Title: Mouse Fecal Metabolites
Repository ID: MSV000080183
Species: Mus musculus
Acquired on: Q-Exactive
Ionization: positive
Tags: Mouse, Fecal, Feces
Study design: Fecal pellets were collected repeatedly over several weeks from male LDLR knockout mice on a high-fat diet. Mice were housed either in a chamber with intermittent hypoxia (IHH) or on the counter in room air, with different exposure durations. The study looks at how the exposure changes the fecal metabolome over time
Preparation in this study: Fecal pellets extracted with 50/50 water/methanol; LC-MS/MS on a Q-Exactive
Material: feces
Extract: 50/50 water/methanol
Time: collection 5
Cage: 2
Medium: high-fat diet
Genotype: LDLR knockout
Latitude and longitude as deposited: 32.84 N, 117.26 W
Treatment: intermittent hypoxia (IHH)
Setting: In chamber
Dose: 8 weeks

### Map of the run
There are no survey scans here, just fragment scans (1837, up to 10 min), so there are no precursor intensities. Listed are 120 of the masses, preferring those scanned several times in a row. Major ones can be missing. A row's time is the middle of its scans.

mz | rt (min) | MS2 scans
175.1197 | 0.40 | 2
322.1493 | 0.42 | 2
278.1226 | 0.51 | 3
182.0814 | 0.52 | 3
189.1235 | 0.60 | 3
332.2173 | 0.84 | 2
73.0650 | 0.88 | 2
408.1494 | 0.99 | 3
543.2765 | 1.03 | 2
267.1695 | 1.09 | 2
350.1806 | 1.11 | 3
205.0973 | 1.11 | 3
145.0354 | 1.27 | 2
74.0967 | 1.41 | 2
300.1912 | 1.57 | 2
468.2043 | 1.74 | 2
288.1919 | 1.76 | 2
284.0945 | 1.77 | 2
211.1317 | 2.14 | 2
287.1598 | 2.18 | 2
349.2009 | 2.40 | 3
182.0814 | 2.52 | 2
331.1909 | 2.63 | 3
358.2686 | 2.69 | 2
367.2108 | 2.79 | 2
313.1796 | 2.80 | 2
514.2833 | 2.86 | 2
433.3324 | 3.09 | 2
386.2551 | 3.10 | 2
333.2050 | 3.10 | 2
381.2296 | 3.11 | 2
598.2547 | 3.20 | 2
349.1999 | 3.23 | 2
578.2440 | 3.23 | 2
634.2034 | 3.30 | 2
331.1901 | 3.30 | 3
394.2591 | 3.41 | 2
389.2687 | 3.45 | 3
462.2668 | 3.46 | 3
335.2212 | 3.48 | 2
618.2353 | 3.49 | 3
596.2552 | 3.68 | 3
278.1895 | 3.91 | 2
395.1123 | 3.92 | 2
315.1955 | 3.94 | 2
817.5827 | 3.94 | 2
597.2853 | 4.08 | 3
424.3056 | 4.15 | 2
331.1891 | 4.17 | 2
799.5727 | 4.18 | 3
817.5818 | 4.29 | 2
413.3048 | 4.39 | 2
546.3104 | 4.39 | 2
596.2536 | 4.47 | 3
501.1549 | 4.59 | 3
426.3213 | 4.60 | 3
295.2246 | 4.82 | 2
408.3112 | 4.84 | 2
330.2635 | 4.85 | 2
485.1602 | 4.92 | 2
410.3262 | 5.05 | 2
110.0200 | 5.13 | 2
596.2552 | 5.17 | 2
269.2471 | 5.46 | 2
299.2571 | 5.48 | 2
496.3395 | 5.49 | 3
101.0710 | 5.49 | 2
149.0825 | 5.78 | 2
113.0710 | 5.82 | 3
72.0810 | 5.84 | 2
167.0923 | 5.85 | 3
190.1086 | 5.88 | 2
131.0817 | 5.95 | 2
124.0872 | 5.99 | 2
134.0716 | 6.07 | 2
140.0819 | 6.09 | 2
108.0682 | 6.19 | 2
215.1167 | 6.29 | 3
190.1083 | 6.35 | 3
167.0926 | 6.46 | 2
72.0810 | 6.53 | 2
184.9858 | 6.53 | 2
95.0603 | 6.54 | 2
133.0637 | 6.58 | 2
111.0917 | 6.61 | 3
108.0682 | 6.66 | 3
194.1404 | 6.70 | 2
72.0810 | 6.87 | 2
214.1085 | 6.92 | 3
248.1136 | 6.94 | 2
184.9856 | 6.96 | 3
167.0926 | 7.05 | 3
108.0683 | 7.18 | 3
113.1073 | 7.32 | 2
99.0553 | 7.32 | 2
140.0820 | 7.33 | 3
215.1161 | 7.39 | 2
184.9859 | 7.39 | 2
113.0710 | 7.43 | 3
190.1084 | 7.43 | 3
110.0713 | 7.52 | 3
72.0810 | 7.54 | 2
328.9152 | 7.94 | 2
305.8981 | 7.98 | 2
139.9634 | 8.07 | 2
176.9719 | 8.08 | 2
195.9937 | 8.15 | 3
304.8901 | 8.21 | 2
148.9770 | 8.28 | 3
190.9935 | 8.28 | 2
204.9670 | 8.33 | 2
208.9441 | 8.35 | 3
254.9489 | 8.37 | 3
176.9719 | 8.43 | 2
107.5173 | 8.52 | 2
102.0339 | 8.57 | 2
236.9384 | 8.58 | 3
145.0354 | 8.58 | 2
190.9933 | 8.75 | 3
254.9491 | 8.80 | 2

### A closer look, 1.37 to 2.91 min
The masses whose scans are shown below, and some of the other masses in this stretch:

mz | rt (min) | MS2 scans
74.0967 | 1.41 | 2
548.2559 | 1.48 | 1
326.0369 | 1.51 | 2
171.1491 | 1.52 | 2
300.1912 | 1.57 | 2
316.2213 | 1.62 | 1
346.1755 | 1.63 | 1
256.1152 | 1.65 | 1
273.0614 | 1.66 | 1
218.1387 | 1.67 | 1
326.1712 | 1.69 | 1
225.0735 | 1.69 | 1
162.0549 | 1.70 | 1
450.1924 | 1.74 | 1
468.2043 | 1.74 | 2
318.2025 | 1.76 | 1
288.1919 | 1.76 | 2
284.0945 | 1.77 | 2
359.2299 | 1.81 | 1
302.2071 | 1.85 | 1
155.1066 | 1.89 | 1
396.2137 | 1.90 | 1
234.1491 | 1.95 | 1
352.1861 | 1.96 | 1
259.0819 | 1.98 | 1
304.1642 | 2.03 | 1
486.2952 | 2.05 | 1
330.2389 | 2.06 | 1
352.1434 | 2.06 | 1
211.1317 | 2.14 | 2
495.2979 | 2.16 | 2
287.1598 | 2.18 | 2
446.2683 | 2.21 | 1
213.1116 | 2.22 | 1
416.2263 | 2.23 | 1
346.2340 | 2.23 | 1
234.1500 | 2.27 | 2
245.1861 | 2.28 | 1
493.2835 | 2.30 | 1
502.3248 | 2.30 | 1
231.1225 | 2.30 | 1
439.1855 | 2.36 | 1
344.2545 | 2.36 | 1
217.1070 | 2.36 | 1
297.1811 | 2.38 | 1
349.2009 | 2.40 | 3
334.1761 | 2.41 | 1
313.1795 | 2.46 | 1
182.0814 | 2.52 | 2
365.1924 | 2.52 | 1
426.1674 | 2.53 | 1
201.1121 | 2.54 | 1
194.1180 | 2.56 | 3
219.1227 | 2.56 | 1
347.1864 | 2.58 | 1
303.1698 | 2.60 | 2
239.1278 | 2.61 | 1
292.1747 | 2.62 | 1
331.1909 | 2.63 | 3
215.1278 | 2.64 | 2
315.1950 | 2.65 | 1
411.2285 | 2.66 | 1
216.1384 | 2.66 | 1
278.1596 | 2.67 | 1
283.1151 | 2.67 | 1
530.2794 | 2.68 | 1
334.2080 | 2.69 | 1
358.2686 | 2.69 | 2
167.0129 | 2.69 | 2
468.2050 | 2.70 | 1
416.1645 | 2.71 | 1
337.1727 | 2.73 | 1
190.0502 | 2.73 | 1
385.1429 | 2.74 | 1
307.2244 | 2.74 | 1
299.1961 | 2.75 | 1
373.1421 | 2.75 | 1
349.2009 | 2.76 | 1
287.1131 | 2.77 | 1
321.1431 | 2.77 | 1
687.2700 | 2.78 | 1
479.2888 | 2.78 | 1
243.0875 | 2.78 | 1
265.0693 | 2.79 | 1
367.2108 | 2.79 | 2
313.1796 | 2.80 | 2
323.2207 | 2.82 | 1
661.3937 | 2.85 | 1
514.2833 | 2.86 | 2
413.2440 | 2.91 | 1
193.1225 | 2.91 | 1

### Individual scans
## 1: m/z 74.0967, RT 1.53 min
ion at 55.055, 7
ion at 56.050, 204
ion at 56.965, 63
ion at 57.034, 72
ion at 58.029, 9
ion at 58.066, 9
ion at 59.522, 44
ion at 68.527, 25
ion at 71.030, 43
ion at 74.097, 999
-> Tentative composition C4H12N+.

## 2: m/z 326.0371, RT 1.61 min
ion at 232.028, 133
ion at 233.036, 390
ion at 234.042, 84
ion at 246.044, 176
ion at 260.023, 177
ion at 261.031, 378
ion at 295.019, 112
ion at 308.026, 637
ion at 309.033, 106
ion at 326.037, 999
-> Likely Urothion, CSc1c(C(O)CO)sc2nc3nc(N)[nH]c(=O)c3nc12 (C11H11N5O3S2, [M+H]+). (p = 0.77). Class: Pteridines and derivatives.
Assigned peaks:
326.037: C11H12N5O3S2+ precursor
309.033: C11H11N5O2S2+•
308.026: C11H10N5O2S2+
295.019: C10H9N5O2S2+•
261.031: C10H7N5O2S+•
260.023: C10H6N5O2S+
246.044: C10H8N5OS+
233.036: C9H7N5OS+•
232.028: C9H6N5OS+
Ranked candidates for C11H11N5O3S2 [M+H]+:
Urothion, CSc1c(C(O)CO)sc2nc3nc(N)[nH]c(=O)c3nc12 (77%)
something else (23%)

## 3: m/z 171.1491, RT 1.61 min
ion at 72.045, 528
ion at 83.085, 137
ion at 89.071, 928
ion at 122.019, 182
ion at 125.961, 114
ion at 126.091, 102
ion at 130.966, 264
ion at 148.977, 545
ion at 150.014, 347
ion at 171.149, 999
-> [M+H]+ of C9H18N2O; best candidate, uncertain: 3-Cyclohexyl-1,1-dimethylurea, CN(C)C(=O)NC1CCCCC1. (p = 0.61).
Assigned peaks:
171.149: C9H19N2O+ precursor
126.091: C7H12NO+
89.071: C3H9N2O+
83.085: C6H11+
72.045: C3H6NO+
Ranked candidates for C9H18N2O [M+H]+:
3-Cyclohexyl-1,1-dimethylurea, CN(C)C(=O)NC1CCCCC1 (61%)
something else (39%)

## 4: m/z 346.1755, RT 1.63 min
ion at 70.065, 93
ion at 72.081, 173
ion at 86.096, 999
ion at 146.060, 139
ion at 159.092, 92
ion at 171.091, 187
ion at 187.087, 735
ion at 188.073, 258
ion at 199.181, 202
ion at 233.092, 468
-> Small ions: 171.091 C11H11N2+, 159.092 C10H11N2+, 86.096 C5H12N+, 72.081 C4H10N+, 70.065 C4H8N+. Often a marker: 86.096 (leucine or isoleucine immonium); isomers are possible. No confident formula. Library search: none. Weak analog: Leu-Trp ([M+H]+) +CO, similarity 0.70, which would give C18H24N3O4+.

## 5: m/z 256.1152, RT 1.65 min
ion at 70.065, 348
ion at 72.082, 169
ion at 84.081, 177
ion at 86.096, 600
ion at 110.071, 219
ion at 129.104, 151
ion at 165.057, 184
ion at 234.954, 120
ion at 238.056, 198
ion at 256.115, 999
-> [M+Na]+ of C10H19NO5; best candidate, uncertain: Hopantenic acid, CC(C)(CO)C(O)C(=O)NCCCC(=O)O. (p = 0.61).
Assigned peaks:
256.115: C10H19NNaO5+ precursor
86.096: C5H12N+
84.081: C5H10N+
72.082: C4H10N+
70.065: C4H8N+
Ranked candidates for C10H19NO5 [M+Na]+:
Hopantenic acid, CC(C)(CO)C(O)C(=O)NCCCC(=O)O (61%)
something else (39%)

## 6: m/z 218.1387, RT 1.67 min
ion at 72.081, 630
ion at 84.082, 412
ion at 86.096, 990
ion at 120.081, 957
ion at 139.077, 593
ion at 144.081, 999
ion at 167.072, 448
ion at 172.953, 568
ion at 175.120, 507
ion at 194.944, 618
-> Ion formula C10H20NO4+; adduct and structure open. (p = 1.00). Class: Carboxylic acids and derivatives.
Assigned peaks:
120.081: C8H10N+
86.096: C5H12N+
84.082: C5H10N+
72.081: C4H10N+

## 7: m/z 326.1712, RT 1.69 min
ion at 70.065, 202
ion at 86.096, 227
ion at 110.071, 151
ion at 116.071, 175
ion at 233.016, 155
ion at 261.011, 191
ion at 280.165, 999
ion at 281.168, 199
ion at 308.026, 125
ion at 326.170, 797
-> C15H24N3O5+; most likely C15H23N3O5 as [M+H]+. No structure assigned. (p = 0.82).
Assigned peaks:
326.170: C15H24N3O5+ precursor
280.165: C14H22N3O3+
116.071: C5H10NO2+
110.071: C5H8N3+
86.096: C5H12N+
70.065: C4H8N+

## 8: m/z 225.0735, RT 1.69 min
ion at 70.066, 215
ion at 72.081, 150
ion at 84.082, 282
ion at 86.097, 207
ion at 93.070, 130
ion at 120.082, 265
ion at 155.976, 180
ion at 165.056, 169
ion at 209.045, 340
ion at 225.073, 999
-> Small ions: 93.070 C7H9+, 72.081 C4H10N+, 70.066 C4H8N+. Often a marker: 70.066 (proline immonium); isomers are possible. No confident formula. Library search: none.

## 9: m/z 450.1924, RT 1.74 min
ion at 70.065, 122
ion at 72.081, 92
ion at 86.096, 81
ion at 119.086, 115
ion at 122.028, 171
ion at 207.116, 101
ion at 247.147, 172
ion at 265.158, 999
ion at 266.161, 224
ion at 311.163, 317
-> Small ions: 119.086 C9H11+, 86.096 C5H12N+, 72.081 C4H10N+, 70.065 C4H8N+. No confident formula. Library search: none.

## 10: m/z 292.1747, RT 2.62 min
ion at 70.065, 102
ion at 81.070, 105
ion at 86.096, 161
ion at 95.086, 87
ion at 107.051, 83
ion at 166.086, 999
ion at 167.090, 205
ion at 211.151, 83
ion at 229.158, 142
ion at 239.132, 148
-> Small ions: 95.086 C7H11+, 86.096 C5H12N+, 81.070 C6H9+, 70.065 C4H8N+. Often a marker: 86.096 (leucine or isoleucine immonium); isomers are possible. Formula candidates: C13H26NO6+ 0.09. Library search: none.

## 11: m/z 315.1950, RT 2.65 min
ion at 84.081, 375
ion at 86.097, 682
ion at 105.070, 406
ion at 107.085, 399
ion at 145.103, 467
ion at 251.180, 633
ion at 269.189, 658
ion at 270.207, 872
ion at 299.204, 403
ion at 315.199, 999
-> Neutral losses: CH2O2 to 269.189, CH2O2 + H2O to 251.180. Small ions: 107.085 C8H11+, 105.070 C8H9+, 86.097 C5H12N+, 84.081 C5H10N+. Often a marker: 86.097 (leucine or isoleucine immonium), 84.081 (lysine or pipecolate immonium); isomers are possible. No confident formula. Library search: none.

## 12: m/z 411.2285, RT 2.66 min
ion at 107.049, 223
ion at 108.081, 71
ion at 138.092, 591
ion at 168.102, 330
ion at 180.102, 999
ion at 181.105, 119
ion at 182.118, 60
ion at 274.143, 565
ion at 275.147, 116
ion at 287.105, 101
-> C24H31N2O4+; most likely C24H30N2O4 as [M+H]+. No structure assigned. (p = 0.87).
Assigned peaks:
274.143: C16H20NO3+
182.118: C10H16NO2+
180.102: C10H14NO2+
168.102: C9H14NO2+
138.092: C8H12NO+
108.081: C7H10N+
107.049: C7H7O+

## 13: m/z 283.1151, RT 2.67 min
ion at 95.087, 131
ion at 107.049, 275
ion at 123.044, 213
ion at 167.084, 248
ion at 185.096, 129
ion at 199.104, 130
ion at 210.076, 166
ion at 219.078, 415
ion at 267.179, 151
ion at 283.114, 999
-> Small ions: 95.087 C7H11+. No confident formula. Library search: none.

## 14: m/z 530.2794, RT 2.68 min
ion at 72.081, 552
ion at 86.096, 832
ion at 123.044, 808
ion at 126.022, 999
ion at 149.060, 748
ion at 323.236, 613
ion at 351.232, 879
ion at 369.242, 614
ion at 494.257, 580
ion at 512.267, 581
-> C26H44NO8S+; most likely C26H43NO8S as [M+H]+. No structure assigned. A better scan would help confirm this. (p = 0.85).
Assigned peaks:
512.267: C26H42NO7S+
494.257: C26H40NO6S+
369.242: C24H33O3+
351.232: C24H31O2+
323.236: C23H31O+
149.060: C9H9O2+
126.022: C2H8NO3S+
123.044: C7H7O2+
86.096: C5H12N+
72.081: C4H10N+
Ranked candidates for C26H43NO8S [M+H]+:
CC(C=CC(=O)NCCS(=O)(=O)O)C1CCC2C3C(O)C(O)C4CC(O)CCC4(C)C3CC(O)C12C (13%)
CC(CCC(=O)NCCS(=O)(=O)O)C1CCC2C3C(O)CC4CC(O)CCC4(C)C3C(O)C(=O)C12C (in silico) (4%)
something else (83%)

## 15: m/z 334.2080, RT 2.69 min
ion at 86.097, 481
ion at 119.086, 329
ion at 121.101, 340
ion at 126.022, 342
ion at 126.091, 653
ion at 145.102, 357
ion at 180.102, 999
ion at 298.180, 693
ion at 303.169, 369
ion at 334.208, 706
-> Small ions: 121.101 C9H13+, 119.086 C9H11+, 86.097 C5H12N+. Often a marker: 86.097 (leucine or isoleucine immonium); isomers are possible. No confident formula. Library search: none.

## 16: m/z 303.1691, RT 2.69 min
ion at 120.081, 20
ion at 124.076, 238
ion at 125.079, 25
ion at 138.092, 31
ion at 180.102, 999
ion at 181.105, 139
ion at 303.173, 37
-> Tentative composition C17H23N2O3+. (p = 0.53).
Assigned peaks:
303.173: C17H23N2O3+ precursor
180.102: C10H14NO2+
124.076: C7H10NO+

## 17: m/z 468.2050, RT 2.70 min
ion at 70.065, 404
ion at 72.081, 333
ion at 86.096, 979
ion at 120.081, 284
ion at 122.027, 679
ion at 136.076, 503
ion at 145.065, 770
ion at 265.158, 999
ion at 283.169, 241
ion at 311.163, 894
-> Small ions: 120.081 C8H10N+, 86.096 C5H12N+, 72.081 C4H10N+, 70.065 C4H8N+. Often a marker: 120.081 (phenylalanine immonium), 86.096 (leucine or isoleucine immonium), 70.065 (proline immonium); isomers are possible. Formula candidates: C23H34NO7S+ 0.16. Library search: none.

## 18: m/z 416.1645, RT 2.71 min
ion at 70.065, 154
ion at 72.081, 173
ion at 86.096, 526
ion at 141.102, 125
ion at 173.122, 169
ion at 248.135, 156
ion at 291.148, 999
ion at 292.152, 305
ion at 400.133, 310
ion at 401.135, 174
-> Small ions: 86.096 C5H12N+, 72.081 C4H10N+, 70.065 C4H8N+. Often a marker: 86.096 (leucine or isoleucine immonium), 70.065 (proline immonium); isomers are possible. No confident formula. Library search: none.

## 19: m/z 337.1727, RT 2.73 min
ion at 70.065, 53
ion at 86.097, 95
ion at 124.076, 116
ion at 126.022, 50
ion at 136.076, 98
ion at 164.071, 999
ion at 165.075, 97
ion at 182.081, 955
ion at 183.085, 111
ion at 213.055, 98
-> Small ions: 86.097 C5H12N+, 70.065 C4H8N+. No confident formula. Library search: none.

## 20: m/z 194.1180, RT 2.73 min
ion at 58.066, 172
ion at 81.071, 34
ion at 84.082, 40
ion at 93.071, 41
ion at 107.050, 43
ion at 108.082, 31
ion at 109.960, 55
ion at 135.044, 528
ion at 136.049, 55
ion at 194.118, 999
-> C11H16NO2+; most likely C11H16NO2 as [M]+. No structure assigned. (p = 0.74).
Assigned peaks:
194.118: C11H16NO2+ precursor
135.044: C8H7O2+
108.082: C7H10N+
93.071: C7H9+
84.082: C5H10N+
81.071: C6H9+
58.066: C3H8N+
Ranked candidates for C11H16NO2 [M]+:
(4-carboxyphenyl)methyl-trimethylazanium, C[N+](C)(C)Cc1ccc(C(=O)O)cc1 (45%)
(3-carboxyphenyl)methyl-trimethylazanium, C[N+](C)(C)Cc1cccc(C(=O)O)c1 (3%)
something else (52%)

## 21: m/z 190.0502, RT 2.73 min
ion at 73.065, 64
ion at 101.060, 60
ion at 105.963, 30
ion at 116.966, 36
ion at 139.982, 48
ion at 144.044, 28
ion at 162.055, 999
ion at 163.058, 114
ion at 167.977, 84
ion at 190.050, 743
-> [M+H]+ of C10H7NO3; best candidate, uncertain: Kynurenic acid, O=C(O)c1cc(=O)c2ccccc2[nH]1. (p = 0.53). Class: Quinolines and derivatives.
Assigned peaks:
190.050: C10H8NO3+ precursor
162.055: C9H8NO2+
Ranked candidates for C10H7NO3 [M+H]+:
Kynurenic acid, O=C(O)c1cc(=O)c2ccccc2[nH]1 (53%)
8-hydroxy-2-quinolinecarboxylic acid, O=C(O)c1ccc2cccc(O)c2n1 (5%)
something else (42%)

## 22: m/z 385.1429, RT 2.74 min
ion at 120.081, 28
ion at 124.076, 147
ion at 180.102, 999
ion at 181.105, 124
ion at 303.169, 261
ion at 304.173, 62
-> Formula candidates: C17H25N2O6S+ 0.23. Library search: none.

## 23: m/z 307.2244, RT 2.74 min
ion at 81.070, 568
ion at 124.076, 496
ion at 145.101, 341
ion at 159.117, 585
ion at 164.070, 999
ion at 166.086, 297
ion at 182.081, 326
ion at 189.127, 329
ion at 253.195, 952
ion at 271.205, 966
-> Small ions: 81.070 C6H9+. No confident formula. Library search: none.

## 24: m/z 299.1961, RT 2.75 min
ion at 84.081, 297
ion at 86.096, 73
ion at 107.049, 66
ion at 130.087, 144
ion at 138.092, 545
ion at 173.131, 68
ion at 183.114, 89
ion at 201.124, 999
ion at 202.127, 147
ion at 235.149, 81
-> Tentative composition C15H27N2O4+. (p = 0.50).
Assigned peaks:
201.124: C9H17N2O3+
183.114: C9H15N2O2+
173.131: C13H17+
138.092: C8H12NO+
130.087: C6H12NO2+
107.049: C7H7O+
86.096: C5H12N+
84.081: C5H10N+

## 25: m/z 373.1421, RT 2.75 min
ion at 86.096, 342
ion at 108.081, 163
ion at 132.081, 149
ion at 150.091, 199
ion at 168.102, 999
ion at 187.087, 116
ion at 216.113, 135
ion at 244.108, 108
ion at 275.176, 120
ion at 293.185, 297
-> Neutral losses: SO3 to 293.185. Small ions: 132.081 C9H10N+, 108.081 C7H10N+, 86.096 C5H12N+. Often a marker: 86.096 (leucine or isoleucine immonium); isomers are possible. No confident formula. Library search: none.

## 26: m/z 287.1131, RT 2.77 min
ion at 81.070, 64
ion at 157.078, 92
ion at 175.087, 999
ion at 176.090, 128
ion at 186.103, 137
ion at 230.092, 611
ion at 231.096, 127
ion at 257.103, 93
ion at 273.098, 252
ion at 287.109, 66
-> Tentative composition C14H15N4O3+. (p = 0.88).
Assigned peaks:
273.098: C13H13N4O3+
257.103: C13H13N4O2+
230.092: C12H12N3O2+
186.103: C11H12N3+
175.087: C10H11N2O+
81.070: C6H9+

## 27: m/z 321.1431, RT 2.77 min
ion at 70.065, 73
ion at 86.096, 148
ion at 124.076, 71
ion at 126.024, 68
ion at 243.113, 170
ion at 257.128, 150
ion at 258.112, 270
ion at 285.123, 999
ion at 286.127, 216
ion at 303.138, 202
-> C16H21N2O5+; most likely C16H20N2O5 as [M+H]+. No structure assigned. (p = 0.85).
Assigned peaks:
285.123: C16H17N2O3+
258.112: C15H16NO3+
257.128: C15H17N2O2+
243.113: C14H15N2O2+
124.076: C7H10NO+
86.096: C5H12N+
70.065: C4H8N+

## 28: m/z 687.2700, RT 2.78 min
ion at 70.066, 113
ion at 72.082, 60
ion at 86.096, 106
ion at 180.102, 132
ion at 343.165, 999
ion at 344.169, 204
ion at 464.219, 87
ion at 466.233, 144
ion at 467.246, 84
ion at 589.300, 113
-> Small ions: 86.096 C5H12N+, 72.082 C4H10N+, 70.066 C4H8N+. No confident formula. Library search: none.

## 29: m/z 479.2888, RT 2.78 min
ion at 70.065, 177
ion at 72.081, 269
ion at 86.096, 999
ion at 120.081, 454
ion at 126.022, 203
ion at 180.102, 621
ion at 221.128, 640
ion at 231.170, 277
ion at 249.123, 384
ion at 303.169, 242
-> C24H39N4O6+; most likely C24H38N4O6 as [M+H]+. No structure assigned. (p = 0.80).
Assigned peaks:
303.169: C17H23N2O3+
249.123: C13H17N2O3+
231.170: C11H23N2O3+
221.128: C12H17N2O2+
180.102: C10H14NO2+
120.081: C8H10N+
86.096: C5H12N+
72.081: C4H10N+
70.065: C4H8N+

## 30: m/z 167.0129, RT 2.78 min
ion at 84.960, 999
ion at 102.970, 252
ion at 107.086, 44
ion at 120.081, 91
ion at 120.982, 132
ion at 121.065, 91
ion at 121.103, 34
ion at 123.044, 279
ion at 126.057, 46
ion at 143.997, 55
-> Reads as inorganic or metal-containing ion. (p = 0.80)

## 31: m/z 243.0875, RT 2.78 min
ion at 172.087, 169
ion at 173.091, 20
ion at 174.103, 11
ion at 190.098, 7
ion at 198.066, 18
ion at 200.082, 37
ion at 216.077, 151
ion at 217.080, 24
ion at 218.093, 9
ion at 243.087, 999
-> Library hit: lumichrome; C12H10N4O2; [M+H]+; Cc1cc2nc3[nH]c(=O)[nH]c(=O)c3nc2cc1C. Belongs to Organoheterocyclic compounds > Pteridines and derivatives.
Assigned peaks:
243.087: C12H11N4O2+ precursor
216.077: C11H10N3O2+
200.082: C11H10N3O+
198.066: C11H8N3O+
172.087: C10H10N3+

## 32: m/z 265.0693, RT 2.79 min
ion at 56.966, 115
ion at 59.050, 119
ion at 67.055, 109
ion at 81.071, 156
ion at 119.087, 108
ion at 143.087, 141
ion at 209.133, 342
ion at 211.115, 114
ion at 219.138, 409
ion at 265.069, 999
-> Elutes with scan 31, and the two masses fit one molecule, C12H10N4O2, as [M+H]+ there and [M+Na]+ here. The ion is then C12H10N4NaO2+.

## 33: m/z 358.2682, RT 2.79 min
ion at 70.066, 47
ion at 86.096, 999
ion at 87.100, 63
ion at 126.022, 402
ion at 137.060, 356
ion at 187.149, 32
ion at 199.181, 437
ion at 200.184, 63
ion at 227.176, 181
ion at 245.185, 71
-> C18H36N3O4+; most likely C18H35N3O4 as [M+H]+. No structure assigned. (p = 0.97).
Assigned peaks:
245.185: C12H25N2O3+
227.176: C12H23N2O2+
199.181: C11H23N2O+
137.060: C8H9O2+
86.096: C5H12N+
70.066: C4H8N+
Ranked candidates for C18H35N3O4 [M+H]+:
Leu-leu-leu, CC(C)CC(N)C(=O)NC(CC(C)C)C(=O)NC(CC(C)C)C(=O)O (12%)
Leu-Leu-Ile, CCC(C)C(NC(=O)C(CC(C)C)NC(=O)C(N)CC(C)C)C(=O)O (5%)
Ile-Ile-Ile, CCC(C)C(N)C(=O)NC(C(=O)NC(C(=O)O)C(C)CC)C(C)CC (4%)
Leu-Ile-Leu, CCC(C)C(NC(=O)C(N)CC(C)C)C(=O)NC(CC(C)C)C(=O)O (4%)
Ile-Ile-Leu, CCC(C)C(N)C(=O)NC(C(=O)NC(CC(C)C)C(=O)O)C(C)CC (3%)
something else (72%)

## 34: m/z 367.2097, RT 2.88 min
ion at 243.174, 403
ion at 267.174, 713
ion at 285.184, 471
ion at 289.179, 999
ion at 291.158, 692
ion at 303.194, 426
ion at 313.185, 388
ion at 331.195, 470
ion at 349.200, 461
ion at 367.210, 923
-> Neutral losses: H2O to 349.200, CH2O2 + H2O to 303.194. No confident formula. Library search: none.

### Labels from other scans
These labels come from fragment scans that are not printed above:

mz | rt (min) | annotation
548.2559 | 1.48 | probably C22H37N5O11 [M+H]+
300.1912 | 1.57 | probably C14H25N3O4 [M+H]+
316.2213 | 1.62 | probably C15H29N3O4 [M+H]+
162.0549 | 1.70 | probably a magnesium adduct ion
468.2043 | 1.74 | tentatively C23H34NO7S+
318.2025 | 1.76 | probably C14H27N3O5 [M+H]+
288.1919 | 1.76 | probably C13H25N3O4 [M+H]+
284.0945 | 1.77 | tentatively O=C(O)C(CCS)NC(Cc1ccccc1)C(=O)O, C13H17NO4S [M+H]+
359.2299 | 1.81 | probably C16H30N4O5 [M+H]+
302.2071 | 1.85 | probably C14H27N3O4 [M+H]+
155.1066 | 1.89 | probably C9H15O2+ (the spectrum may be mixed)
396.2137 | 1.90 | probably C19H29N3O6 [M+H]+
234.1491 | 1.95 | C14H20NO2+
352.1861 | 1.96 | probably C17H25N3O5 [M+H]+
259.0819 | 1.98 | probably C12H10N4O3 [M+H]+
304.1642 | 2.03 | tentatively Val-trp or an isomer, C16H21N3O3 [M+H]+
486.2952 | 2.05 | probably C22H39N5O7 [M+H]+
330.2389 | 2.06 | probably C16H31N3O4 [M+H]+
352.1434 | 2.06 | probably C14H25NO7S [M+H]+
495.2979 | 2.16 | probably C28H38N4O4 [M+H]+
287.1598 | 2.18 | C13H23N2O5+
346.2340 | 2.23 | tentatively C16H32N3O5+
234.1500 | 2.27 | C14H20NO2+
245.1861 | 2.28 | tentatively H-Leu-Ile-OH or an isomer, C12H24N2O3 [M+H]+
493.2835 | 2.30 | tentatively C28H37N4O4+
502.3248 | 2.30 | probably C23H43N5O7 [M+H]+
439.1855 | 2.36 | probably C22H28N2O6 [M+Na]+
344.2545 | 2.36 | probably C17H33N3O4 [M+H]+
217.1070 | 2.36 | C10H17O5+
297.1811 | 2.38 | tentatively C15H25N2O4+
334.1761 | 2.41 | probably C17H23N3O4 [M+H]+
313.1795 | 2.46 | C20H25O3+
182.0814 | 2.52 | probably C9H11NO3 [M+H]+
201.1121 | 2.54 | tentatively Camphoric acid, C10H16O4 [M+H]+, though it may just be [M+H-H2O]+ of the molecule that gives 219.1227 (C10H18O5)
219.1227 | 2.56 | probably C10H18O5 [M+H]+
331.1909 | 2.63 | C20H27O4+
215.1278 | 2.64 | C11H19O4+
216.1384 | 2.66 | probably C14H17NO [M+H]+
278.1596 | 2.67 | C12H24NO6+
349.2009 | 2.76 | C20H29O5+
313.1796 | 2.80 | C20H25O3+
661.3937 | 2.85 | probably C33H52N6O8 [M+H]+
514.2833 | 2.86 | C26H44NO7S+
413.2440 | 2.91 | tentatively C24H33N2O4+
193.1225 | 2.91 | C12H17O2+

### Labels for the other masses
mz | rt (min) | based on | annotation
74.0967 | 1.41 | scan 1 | tentatively C4H12N+
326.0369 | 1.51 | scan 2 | likely Urothion, C11H11N5O3S2 [M+H]+
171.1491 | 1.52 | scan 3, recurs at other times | tentatively 3-Cyclohexyl-1,1-dimethylurea, C9H18N2O [M+H]+ (perhaps background, or a peak's tail)
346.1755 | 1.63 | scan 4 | no label
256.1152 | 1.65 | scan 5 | tentatively Hopantenic acid, C10H19NO5 [M+Na]+
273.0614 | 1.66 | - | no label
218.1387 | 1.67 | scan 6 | C10H20NO4+
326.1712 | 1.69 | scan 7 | probably C15H23N3O5 [M+H]+
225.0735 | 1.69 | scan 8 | no label
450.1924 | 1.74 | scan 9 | no label
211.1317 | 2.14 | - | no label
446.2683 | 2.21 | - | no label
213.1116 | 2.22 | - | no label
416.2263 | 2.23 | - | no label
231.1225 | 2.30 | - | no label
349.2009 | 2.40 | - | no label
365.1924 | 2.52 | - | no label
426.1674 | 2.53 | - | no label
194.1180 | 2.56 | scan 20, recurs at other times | probably C11H16NO2 [M]+ (perhaps background, or a peak's tail)
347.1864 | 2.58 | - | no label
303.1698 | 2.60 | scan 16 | tentatively C17H23N2O3+
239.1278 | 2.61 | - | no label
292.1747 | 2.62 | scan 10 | no label
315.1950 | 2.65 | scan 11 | no label
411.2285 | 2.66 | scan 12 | probably C24H30N2O4 [M+H]+
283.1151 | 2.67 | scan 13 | no label
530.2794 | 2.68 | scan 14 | probably C26H43NO8S [M+H]+
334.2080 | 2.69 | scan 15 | no label
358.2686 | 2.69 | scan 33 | probably C18H35N3O4 [M+H]+
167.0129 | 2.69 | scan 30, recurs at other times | probably an inorganic or metal-containing ion (perhaps background, or a peak's tail)
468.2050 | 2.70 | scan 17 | no label
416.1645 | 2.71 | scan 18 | no label
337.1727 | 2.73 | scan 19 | no label
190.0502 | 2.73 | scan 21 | tentatively Kynurenic acid, C10H7NO3 [M+H]+
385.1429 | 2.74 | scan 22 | no label
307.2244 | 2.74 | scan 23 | no label
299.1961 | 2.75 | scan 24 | tentatively C15H27N2O4+
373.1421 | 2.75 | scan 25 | no label
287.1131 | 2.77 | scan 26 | tentatively C14H15N4O3+
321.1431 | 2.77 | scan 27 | probably C16H20N2O5 [M+H]+
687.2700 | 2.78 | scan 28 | no label
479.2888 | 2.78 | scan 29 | probably C24H38N4O6 [M+H]+
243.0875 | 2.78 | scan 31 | putatively lumichrome, C12H10N4O2 [M+H]+
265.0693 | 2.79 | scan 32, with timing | probably [M+Na]+ of the molecule that gives 243.0875 (putatively lumichrome)
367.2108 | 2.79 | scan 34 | no label
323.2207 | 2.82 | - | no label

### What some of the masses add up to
- At 2.78 min, 2 masses probably come from one molecule, putatively lumichrome (C12H10N4O2): 243.0875 [M+H]+ and 265.0693 [M+Na]+.